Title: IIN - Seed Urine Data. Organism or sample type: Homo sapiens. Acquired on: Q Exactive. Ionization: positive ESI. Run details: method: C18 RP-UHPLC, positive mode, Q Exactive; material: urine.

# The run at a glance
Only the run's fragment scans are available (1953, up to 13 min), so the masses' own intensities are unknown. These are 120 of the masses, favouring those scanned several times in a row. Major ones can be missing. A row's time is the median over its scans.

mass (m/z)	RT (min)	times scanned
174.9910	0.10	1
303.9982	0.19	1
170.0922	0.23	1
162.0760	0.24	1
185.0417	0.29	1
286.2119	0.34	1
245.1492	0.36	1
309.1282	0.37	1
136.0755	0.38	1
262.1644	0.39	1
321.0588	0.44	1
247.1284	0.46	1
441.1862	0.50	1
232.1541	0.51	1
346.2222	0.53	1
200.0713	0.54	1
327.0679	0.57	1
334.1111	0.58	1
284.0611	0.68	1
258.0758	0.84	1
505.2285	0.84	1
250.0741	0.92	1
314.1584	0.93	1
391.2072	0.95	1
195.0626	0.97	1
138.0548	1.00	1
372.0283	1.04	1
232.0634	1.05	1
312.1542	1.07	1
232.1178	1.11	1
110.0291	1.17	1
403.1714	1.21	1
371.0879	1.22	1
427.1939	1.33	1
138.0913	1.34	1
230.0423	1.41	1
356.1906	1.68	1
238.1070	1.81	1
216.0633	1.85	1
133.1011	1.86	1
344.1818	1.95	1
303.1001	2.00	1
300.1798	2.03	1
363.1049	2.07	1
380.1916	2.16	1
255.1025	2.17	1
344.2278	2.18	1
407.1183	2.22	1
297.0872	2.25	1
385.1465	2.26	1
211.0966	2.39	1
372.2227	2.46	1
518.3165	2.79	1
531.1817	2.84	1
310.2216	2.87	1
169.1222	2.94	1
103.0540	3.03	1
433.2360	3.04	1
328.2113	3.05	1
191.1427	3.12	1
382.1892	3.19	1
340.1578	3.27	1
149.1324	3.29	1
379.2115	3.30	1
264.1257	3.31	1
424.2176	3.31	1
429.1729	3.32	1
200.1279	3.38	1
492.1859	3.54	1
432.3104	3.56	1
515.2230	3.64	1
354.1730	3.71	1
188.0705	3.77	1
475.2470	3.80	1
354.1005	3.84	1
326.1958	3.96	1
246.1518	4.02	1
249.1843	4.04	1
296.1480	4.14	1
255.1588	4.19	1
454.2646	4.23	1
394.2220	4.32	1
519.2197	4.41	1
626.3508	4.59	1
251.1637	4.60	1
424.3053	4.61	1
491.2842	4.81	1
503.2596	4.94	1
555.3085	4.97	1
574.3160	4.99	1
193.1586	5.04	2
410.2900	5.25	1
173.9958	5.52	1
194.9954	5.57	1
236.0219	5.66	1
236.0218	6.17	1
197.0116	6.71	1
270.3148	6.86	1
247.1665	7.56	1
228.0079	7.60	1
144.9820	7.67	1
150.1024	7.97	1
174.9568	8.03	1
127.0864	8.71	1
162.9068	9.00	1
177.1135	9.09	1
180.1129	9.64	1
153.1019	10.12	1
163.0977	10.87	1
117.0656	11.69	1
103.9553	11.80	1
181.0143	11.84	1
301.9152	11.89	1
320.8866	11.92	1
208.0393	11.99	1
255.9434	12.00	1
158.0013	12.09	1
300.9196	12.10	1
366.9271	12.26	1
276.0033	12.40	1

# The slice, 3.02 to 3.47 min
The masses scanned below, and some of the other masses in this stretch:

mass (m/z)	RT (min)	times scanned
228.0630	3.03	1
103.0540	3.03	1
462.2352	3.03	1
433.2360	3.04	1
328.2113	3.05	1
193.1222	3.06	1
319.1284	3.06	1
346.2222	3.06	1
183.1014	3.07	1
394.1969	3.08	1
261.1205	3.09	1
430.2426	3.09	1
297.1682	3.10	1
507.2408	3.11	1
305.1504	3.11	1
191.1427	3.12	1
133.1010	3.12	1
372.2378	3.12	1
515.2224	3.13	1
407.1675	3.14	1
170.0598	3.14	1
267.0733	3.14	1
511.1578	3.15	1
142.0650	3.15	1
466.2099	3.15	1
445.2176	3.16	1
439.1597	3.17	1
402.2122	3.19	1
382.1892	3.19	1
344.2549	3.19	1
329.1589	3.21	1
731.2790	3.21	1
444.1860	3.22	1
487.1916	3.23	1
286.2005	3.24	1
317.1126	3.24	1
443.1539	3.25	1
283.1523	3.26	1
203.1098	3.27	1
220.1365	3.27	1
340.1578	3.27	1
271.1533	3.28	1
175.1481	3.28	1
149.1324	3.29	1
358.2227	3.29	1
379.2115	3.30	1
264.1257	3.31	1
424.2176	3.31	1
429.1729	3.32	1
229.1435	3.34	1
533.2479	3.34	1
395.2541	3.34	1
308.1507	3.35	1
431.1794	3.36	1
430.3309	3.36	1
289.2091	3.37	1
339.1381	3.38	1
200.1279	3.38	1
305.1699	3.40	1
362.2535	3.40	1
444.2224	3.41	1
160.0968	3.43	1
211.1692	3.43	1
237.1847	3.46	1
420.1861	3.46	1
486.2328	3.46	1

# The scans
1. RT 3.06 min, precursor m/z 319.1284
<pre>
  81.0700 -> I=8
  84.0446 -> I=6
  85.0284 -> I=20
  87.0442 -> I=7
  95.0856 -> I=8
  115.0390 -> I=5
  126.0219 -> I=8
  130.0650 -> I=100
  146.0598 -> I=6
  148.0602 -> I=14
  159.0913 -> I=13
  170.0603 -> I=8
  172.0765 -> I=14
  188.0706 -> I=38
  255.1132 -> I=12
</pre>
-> Peaks explained: 188.0706 C11H10NO2+, 130.0650 C9H8N+, 85.0284 C4H5O2+. [M+H]+ of C16H18N2O5, probably 2-[3-(1H-indol-3-yl)propanoylamino]pentanedioic acid, O=C(O)CCC(NC(=O)CCc1c[nH]c2ccccc12)C(=O)O. Confidence 0.72.
Structure candidates for C16H18N2O5 [M+H]+, most likely first: 2-[3-(1H-indol-3-yl)propanoylamino]pentanedioic acid, O=C(O)CCC(NC(=O)CCc1c[nH]c2ccccc12)C(=O)O: 0.72; 2-(3-indol-1-ylpropanoylamino)pentanedioic acid, O=C(O)CCC(NC(=O)CCn1ccc2ccccc21)C(=O)O: 0.04; something else: 0.24

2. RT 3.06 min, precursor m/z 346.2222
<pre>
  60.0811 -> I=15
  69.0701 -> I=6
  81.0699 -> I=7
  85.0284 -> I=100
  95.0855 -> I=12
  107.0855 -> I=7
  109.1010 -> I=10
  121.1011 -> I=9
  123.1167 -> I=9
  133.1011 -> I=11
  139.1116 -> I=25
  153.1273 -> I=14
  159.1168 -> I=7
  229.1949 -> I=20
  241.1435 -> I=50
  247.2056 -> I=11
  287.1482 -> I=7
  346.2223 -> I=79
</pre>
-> Fragments: 241.1435 C13H21O4+, 139.1116 C9H15O+, 85.0284 C4H5O2+. Lipid: CAR 10:1;O2 (C17H31NO6, [M+H]+).

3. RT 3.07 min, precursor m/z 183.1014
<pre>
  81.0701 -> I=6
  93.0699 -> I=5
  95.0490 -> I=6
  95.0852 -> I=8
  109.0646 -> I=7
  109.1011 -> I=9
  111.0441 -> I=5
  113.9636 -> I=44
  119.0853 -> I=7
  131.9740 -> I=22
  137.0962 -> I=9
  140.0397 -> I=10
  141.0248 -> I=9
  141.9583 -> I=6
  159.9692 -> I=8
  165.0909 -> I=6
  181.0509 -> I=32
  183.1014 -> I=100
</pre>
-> Peaks explained: 137.0962 C9H13O+, 119.0853 C9H11+, 109.1011 C8H13+, 95.0852 C7H11+. Composition C10H15O3+; not identified further. May be an in-source fragment.

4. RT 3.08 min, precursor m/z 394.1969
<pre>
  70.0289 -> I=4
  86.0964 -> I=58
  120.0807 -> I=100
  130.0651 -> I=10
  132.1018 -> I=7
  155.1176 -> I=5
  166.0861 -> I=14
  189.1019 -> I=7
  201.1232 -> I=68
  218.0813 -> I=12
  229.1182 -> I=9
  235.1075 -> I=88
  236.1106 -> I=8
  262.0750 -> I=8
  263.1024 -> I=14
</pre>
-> Assigned product ions: 263.1024 C13H15N2O4+, 235.1075 C12H15N2O3+, 201.1232 C9H17N2O3+, 166.0861 C9H12NO2+, 120.0807 C8H10N+, 86.0964 C5H12N+. Tentatively Leu-Phe-Asp, CC(C)CC(N)C(=O)NC(Cc1ccccc1)C(=O)NC(CC(=O)O)C(=O)O or a related isomer (C19H27N3O6, [M+H]+). Confidence 0.52.

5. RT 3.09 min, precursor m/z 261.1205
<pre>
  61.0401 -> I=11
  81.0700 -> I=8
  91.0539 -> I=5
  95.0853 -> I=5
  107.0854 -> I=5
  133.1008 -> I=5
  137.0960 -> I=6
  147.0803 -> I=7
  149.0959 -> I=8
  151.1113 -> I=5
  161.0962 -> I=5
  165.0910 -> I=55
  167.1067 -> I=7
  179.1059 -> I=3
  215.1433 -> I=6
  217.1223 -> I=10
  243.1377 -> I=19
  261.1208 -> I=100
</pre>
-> C12H18N2NaO3+; most likely C12H18N2O3 as [M+Na]+. No structure assigned. This ion alone may not settle the call. Confidence 0.79.

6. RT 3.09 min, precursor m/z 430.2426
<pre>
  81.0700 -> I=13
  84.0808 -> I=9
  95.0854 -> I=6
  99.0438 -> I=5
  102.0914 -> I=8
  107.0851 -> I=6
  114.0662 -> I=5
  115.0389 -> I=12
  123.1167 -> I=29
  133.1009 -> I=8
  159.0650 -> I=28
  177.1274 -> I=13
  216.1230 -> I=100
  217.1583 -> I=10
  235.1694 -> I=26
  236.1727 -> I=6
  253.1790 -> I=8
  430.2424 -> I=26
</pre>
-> Assigned product ions: 216.1230 C10H18NO4+, 159.0650 C7H11O4+, 123.1167 C9H15+. [M+H]+ of C21H35NO8, probably COC(=O)CCC(=O)OCCN1C(C)(C)CC(OC(=O)CCC(=O)OC)CC1(C)C. Confidence 0.72.
Structure candidates for C21H35NO8 [M+H]+, most likely first: COC(=O)CCC(=O)OCCN1C(C)(C)CC(OC(=O)CCC(=O)OC)CC1(C)C: 0.72; something else: 0.28

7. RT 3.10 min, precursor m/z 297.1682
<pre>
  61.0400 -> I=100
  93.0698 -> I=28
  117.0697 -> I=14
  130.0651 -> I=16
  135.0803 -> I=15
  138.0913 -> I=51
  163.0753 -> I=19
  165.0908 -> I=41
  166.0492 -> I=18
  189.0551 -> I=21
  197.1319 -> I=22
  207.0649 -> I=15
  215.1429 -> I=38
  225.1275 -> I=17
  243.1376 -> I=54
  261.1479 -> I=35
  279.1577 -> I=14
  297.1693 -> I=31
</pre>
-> Mass differences fit H2O to 279.1577, 2 H2O to 261.1479, 3 H2O to 243.1376. Fragments with one fitting formula: 138.0913 C8H12NO+, 135.0803 C9H11O+, 130.0651 C9H8N+, 117.0697 C9H9+, 93.0698 C7H9+. Possible markers: 130.0651 (indole methylene).

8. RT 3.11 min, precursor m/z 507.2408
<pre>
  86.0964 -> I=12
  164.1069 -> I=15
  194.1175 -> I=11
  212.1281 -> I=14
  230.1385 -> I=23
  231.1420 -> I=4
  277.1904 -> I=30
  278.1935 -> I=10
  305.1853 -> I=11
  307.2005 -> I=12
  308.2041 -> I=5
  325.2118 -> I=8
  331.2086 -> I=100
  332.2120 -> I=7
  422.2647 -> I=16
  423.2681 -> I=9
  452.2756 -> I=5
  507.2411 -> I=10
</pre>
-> Mass differences fit C6H8O6 to 331.2086. Fragments with one fitting formula: 164.1069 C10H14NO+, 86.0964 C5H12N+.

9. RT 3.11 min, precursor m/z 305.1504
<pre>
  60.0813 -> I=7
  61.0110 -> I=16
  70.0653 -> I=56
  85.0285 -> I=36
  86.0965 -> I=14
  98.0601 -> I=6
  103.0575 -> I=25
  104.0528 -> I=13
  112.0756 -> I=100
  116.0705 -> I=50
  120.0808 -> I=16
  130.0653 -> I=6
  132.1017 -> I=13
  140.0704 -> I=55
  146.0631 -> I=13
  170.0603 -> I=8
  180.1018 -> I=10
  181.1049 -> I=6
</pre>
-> Fragments with one fitting formula: 140.0704 C7H10NO2+, 116.0705 C5H10NO2+, 112.0756 C6H10NO+, 85.0285 C4H5O2+, 70.0653 C4H8N+. Possible markers: 85.0285 (the acylcarnitine marker), 70.0653 (proline immonium).

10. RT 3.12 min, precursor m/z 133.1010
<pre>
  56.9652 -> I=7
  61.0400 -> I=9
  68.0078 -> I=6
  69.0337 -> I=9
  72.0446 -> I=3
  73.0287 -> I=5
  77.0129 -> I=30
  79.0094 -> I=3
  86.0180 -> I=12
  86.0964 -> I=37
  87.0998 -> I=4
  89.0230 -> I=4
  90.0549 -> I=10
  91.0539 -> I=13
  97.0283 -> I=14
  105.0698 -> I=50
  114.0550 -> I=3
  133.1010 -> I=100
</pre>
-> Mass differences fit C2H4 to 105.0698, C3H6 to 91.0539. Fragments with one fitting formula: 105.0698 C8H9+, 91.0539 C7H7+. Possible markers: 91.0539 (benzyl or tropylium).

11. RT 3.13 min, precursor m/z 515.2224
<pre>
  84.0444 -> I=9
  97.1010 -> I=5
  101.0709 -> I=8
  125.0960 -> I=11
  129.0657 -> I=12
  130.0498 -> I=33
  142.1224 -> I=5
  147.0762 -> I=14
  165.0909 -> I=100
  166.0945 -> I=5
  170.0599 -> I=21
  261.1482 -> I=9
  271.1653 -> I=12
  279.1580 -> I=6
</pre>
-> Candidate ion formulas, none certain: C23H35N2O11+, score 0.59. Assuming C23H35N2O11+: fragments: 165.0909 C10H13O2+, 130.0498 C5H8NO3+.

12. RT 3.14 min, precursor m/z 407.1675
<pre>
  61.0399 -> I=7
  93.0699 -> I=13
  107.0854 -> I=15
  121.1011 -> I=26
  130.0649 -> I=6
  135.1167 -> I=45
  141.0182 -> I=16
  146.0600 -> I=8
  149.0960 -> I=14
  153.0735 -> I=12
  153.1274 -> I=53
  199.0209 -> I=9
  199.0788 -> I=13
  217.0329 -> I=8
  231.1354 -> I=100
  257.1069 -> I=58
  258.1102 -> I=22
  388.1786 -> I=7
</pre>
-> Assigned ions: 231.1354 C13H20NaO2+, 153.1274 C10H17O+. C19H28NaO8+; most likely C19H28O8 as [M+Na]+. No structure assigned. Confidence 0.74.

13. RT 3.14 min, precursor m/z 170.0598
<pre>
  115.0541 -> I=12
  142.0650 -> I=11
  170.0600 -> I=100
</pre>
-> Peaks explained: 142.0650 C10H8N+, 115.0541 C9H7+. Composition C11H8NO+; not identified further. Confidence 1.00.
Structure candidates, most likely first: 3-amino-2-naphthoic acid, Nc1cc2ccccc2cc1C(=O)O as [M+H-H2O]+: 0.13; Indoleacrylic acid, O=C(O)C=Cc1c[nH]c2ccccc12 as [M+H-H2O]+: 0.04; pyrrolo[1,2-a]indol-4-one, O=C1c2ccccc2-n2cccc21 as [M+H]+: 0.04; 2H-indeno[1,2-c]pyrrol-4-one, O=C1c2ccccc2-c2c[nH]cc21 as [M+H]+: 0.03; 1H-indeno[1,2-b]pyrrol-4-one, O=C1c2ccccc2-c2[nH]ccc21 as [M+H]+: 0.03; something else: 0.73

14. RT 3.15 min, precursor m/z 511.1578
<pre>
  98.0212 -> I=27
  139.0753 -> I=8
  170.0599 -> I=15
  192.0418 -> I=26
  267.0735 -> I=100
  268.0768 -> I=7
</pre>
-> Assigned ions: 192.0418 C11H7NNaO+, 170.0599 C11H8NO+, 139.0753 C8H11O2+, 98.0212 C2H5NNaO2+. Best ion formula, uncertain: C26H24N4NaO6+. Confidence 0.81.

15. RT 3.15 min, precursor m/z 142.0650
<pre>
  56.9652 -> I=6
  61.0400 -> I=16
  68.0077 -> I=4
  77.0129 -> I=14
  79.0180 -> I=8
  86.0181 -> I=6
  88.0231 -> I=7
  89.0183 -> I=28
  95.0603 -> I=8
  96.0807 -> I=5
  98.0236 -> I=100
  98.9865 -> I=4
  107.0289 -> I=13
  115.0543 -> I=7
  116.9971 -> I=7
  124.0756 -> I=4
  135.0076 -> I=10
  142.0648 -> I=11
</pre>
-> Composition C10H8N+; not identified further. May be an in-source fragment. Some main peaks are unassigned, so the spectrum may be mixed.

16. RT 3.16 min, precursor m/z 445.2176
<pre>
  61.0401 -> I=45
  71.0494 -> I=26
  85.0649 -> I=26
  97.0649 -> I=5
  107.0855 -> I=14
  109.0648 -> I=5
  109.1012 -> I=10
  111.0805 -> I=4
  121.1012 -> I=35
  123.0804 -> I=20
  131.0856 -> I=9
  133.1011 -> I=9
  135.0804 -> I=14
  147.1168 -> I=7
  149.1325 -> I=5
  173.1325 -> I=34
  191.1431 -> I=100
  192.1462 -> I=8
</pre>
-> Candidate ion formulas, none certain: C20H33N2O9+, score 0.66. Assuming C20H33N2O9+: assigned product ions: 191.1431 C13H19O+, 121.1012 C9H13+.

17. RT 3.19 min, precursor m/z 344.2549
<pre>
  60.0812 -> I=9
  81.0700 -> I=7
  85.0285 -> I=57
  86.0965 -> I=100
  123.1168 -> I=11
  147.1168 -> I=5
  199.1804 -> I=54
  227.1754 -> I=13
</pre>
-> Fragment formulas: 86.0965 C5H12N+, 85.0285 C4H5O2+. C17H34N3O4+; most likely C17H33N3O4 as [M+H]+. No structure assigned. Confidence 0.79.

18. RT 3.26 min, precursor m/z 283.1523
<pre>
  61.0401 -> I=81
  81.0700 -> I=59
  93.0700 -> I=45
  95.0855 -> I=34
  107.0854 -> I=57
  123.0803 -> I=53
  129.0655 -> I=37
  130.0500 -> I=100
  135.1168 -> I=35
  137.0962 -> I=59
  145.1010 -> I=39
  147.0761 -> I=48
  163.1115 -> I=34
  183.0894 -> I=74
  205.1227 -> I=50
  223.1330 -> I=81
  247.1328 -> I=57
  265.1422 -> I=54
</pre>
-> Best ion formula, uncertain: C15H23O5+. A better scan would help confirm this. Confidence 0.72.

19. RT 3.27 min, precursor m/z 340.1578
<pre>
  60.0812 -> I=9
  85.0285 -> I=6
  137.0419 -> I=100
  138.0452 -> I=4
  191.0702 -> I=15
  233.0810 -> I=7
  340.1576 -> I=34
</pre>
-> Fragments: 191.0702 C11H11O3+, 137.0419 C8H9S+. C17H26NO4S+; most likely C17H26NO4S as [M]+. No structure assigned. Confidence 0.76.
Structure candidates for C17H26NO4S [M]+, most likely first: CSC(CC(=O)OC(CC(=O)O)C[N+](C)(C)C)c1ccccc1 (in silico): 0.16; something else: 0.84

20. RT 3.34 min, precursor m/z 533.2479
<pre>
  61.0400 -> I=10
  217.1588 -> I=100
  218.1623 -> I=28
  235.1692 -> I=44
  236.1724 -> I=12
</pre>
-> Best ion formula, uncertain: C27H37N2O9+. A better scan would help confirm this. Confidence 0.75.

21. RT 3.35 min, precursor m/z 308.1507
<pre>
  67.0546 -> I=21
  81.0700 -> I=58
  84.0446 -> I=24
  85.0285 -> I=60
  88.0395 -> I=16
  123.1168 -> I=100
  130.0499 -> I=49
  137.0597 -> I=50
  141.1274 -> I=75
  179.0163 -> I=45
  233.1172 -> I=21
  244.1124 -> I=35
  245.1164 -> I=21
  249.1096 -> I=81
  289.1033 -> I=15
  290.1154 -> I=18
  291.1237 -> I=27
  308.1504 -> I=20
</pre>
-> C13H26NO5S+; most likely C13H25NO5S as [M+H]+. No structure assigned. A better scan would help confirm this. Confidence 0.76.

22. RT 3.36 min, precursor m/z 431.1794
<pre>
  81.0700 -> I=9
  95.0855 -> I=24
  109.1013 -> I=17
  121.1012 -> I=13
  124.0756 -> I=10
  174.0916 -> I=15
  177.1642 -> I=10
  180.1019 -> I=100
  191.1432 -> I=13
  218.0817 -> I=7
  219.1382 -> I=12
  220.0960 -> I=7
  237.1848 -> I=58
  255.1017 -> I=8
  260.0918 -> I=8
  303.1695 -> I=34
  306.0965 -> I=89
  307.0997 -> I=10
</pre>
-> Best ion formula, uncertain: C18H30NaO10+. The selected precursor is its M+2 isotope peak.

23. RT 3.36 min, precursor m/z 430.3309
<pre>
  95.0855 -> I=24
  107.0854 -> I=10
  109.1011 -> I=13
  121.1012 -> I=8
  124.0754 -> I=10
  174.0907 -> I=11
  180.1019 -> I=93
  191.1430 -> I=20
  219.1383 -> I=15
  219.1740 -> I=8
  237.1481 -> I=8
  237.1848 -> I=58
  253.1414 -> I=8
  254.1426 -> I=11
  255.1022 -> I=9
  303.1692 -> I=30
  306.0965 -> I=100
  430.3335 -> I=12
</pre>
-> Peaks explained: 237.1848 C15H25O2+, 180.1019 C10H14NO2+. Best ion formula, uncertain: C27H44NO3+. Confidence 0.81.

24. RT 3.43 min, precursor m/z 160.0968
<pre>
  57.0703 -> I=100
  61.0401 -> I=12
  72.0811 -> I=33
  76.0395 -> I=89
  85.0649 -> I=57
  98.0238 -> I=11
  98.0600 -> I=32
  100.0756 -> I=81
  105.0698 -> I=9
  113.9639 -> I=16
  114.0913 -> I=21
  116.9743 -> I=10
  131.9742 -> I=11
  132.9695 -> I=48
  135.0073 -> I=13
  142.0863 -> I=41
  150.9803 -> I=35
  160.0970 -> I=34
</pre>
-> Assigned ions: 76.0395 C2H6NO2+, 57.0703 C4H9+. C7H14NO3+; most likely C7H13NO3 as [M+H]+. No structure assigned. Confidence 0.95.
Structure candidates for C7H13NO3 [M+H]+, most likely first: Gly-C5:0, CCCCC(=O)NCC(=O)O: 0.16; Isovalerylglycine, CC(C)CC(=O)NCC(=O)O: 0.05; 2-methylbutyrylglycine, CCC(C)C(=O)NCC(=O)O: 0.03; something else: 0.76

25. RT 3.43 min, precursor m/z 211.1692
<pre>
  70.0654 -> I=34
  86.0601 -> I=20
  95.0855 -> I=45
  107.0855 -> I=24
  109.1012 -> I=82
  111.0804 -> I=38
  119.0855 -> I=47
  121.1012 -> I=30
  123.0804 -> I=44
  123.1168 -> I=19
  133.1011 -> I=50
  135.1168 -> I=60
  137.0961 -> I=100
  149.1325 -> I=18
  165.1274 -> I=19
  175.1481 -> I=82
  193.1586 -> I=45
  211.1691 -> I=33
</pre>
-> Mass differences fit H2O to 193.1586, 2 H2O to 175.1481, C2H6O to 165.1274. Fragments with one fitting formula: 137.0961 C9H13O+, 135.1168 C10H15+, 123.0804 C8H11O+, 109.1012 C8H13+, 95.0855 C7H11+.

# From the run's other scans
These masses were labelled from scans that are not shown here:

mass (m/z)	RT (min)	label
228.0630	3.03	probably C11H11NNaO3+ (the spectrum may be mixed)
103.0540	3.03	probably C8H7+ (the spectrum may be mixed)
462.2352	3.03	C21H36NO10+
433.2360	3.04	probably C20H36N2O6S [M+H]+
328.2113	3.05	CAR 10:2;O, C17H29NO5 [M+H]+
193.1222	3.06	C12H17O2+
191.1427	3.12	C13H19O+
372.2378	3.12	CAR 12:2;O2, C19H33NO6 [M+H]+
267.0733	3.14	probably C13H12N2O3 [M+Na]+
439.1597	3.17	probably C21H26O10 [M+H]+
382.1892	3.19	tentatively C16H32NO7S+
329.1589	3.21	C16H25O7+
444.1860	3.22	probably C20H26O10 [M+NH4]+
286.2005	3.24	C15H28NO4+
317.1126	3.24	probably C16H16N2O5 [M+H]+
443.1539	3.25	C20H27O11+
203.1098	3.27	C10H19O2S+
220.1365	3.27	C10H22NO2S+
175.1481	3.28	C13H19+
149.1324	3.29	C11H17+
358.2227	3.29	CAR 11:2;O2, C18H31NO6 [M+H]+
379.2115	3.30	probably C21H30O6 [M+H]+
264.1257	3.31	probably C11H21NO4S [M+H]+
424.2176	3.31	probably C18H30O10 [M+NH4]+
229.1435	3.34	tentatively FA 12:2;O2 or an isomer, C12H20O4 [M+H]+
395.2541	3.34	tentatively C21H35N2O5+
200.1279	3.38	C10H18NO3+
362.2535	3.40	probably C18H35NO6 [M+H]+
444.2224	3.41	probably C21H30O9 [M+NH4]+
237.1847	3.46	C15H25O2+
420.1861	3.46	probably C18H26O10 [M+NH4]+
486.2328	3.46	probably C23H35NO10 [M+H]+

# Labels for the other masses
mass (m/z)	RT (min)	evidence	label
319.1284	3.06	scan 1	likely 2-[3-(1H-indol-3-yl)propanoylamino]pentanedioic acid, C16H18N2O5 [M+H]+
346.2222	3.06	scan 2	CAR 10:1;O2, C17H31NO6 [M+H]+
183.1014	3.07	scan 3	probably C10H15O3+
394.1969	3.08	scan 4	tentatively Leu-Phe-Asp or an isomer, C19H27N3O6 [M+H]+
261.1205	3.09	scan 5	probably C12H18N2O3 [M+Na]+
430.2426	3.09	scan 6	likely COC(=O)CCC(=O)OCCN1C(C)(C)CC(OC(=O)CCC(=O)OC)CC1(C)C, C21H35NO8 [M+H]+, usually a lab contaminant
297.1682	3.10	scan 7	unknown
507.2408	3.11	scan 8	unknown
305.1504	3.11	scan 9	unknown
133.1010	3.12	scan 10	unknown
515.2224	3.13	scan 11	unknown
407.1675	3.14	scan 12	probably C19H28O8 [M+Na]+
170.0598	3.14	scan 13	C11H8NO+
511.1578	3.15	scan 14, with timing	probably [2M+Na]+ of the molecule that gives 267.0733 (C13H12N2O3)
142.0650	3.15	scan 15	probably C10H8N+ (the spectrum may be mixed)
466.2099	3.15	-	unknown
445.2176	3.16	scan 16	unknown
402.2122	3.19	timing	probably [M+NH4]+ of the molecule that gives 407.1675 (C19H28O8)
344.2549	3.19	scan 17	probably C17H33N3O4 [M+H]+
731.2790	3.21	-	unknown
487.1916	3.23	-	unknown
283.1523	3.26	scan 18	tentatively C15H23O5+
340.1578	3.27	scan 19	probably C17H26NO4S [M]+
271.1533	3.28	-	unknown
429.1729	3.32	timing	probably [M+Na]+ of the molecule that gives 424.2176 (C18H30O10)
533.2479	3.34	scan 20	tentatively C27H37N2O9+
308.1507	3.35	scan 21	probably C13H25NO5S [M+H]+
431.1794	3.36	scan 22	perhaps an isotope peak of C18H30NaO10+
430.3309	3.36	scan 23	tentatively C27H44NO3+
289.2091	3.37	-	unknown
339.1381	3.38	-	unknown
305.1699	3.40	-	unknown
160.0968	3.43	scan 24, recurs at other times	probably C7H13NO3 [M+H]+ (perhaps background, or a peak's tail)
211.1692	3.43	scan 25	unknown

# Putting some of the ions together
- At 3.14 min, 2 masses probably come from one molecule, C19H28O8: 407.1675 [M+Na]+ and 402.2122 [M+NH4]+.
- At 3.14 min, 2 masses probably come from one molecule, C13H12N2O3: 267.0733 [M+Na]+ and 511.1578 [2M+Na]+.
- At 3.31 min, 2 masses probably come from one molecule, C18H30O10: 424.2176 [M+NH4]+ and 429.1729 [M+Na]+.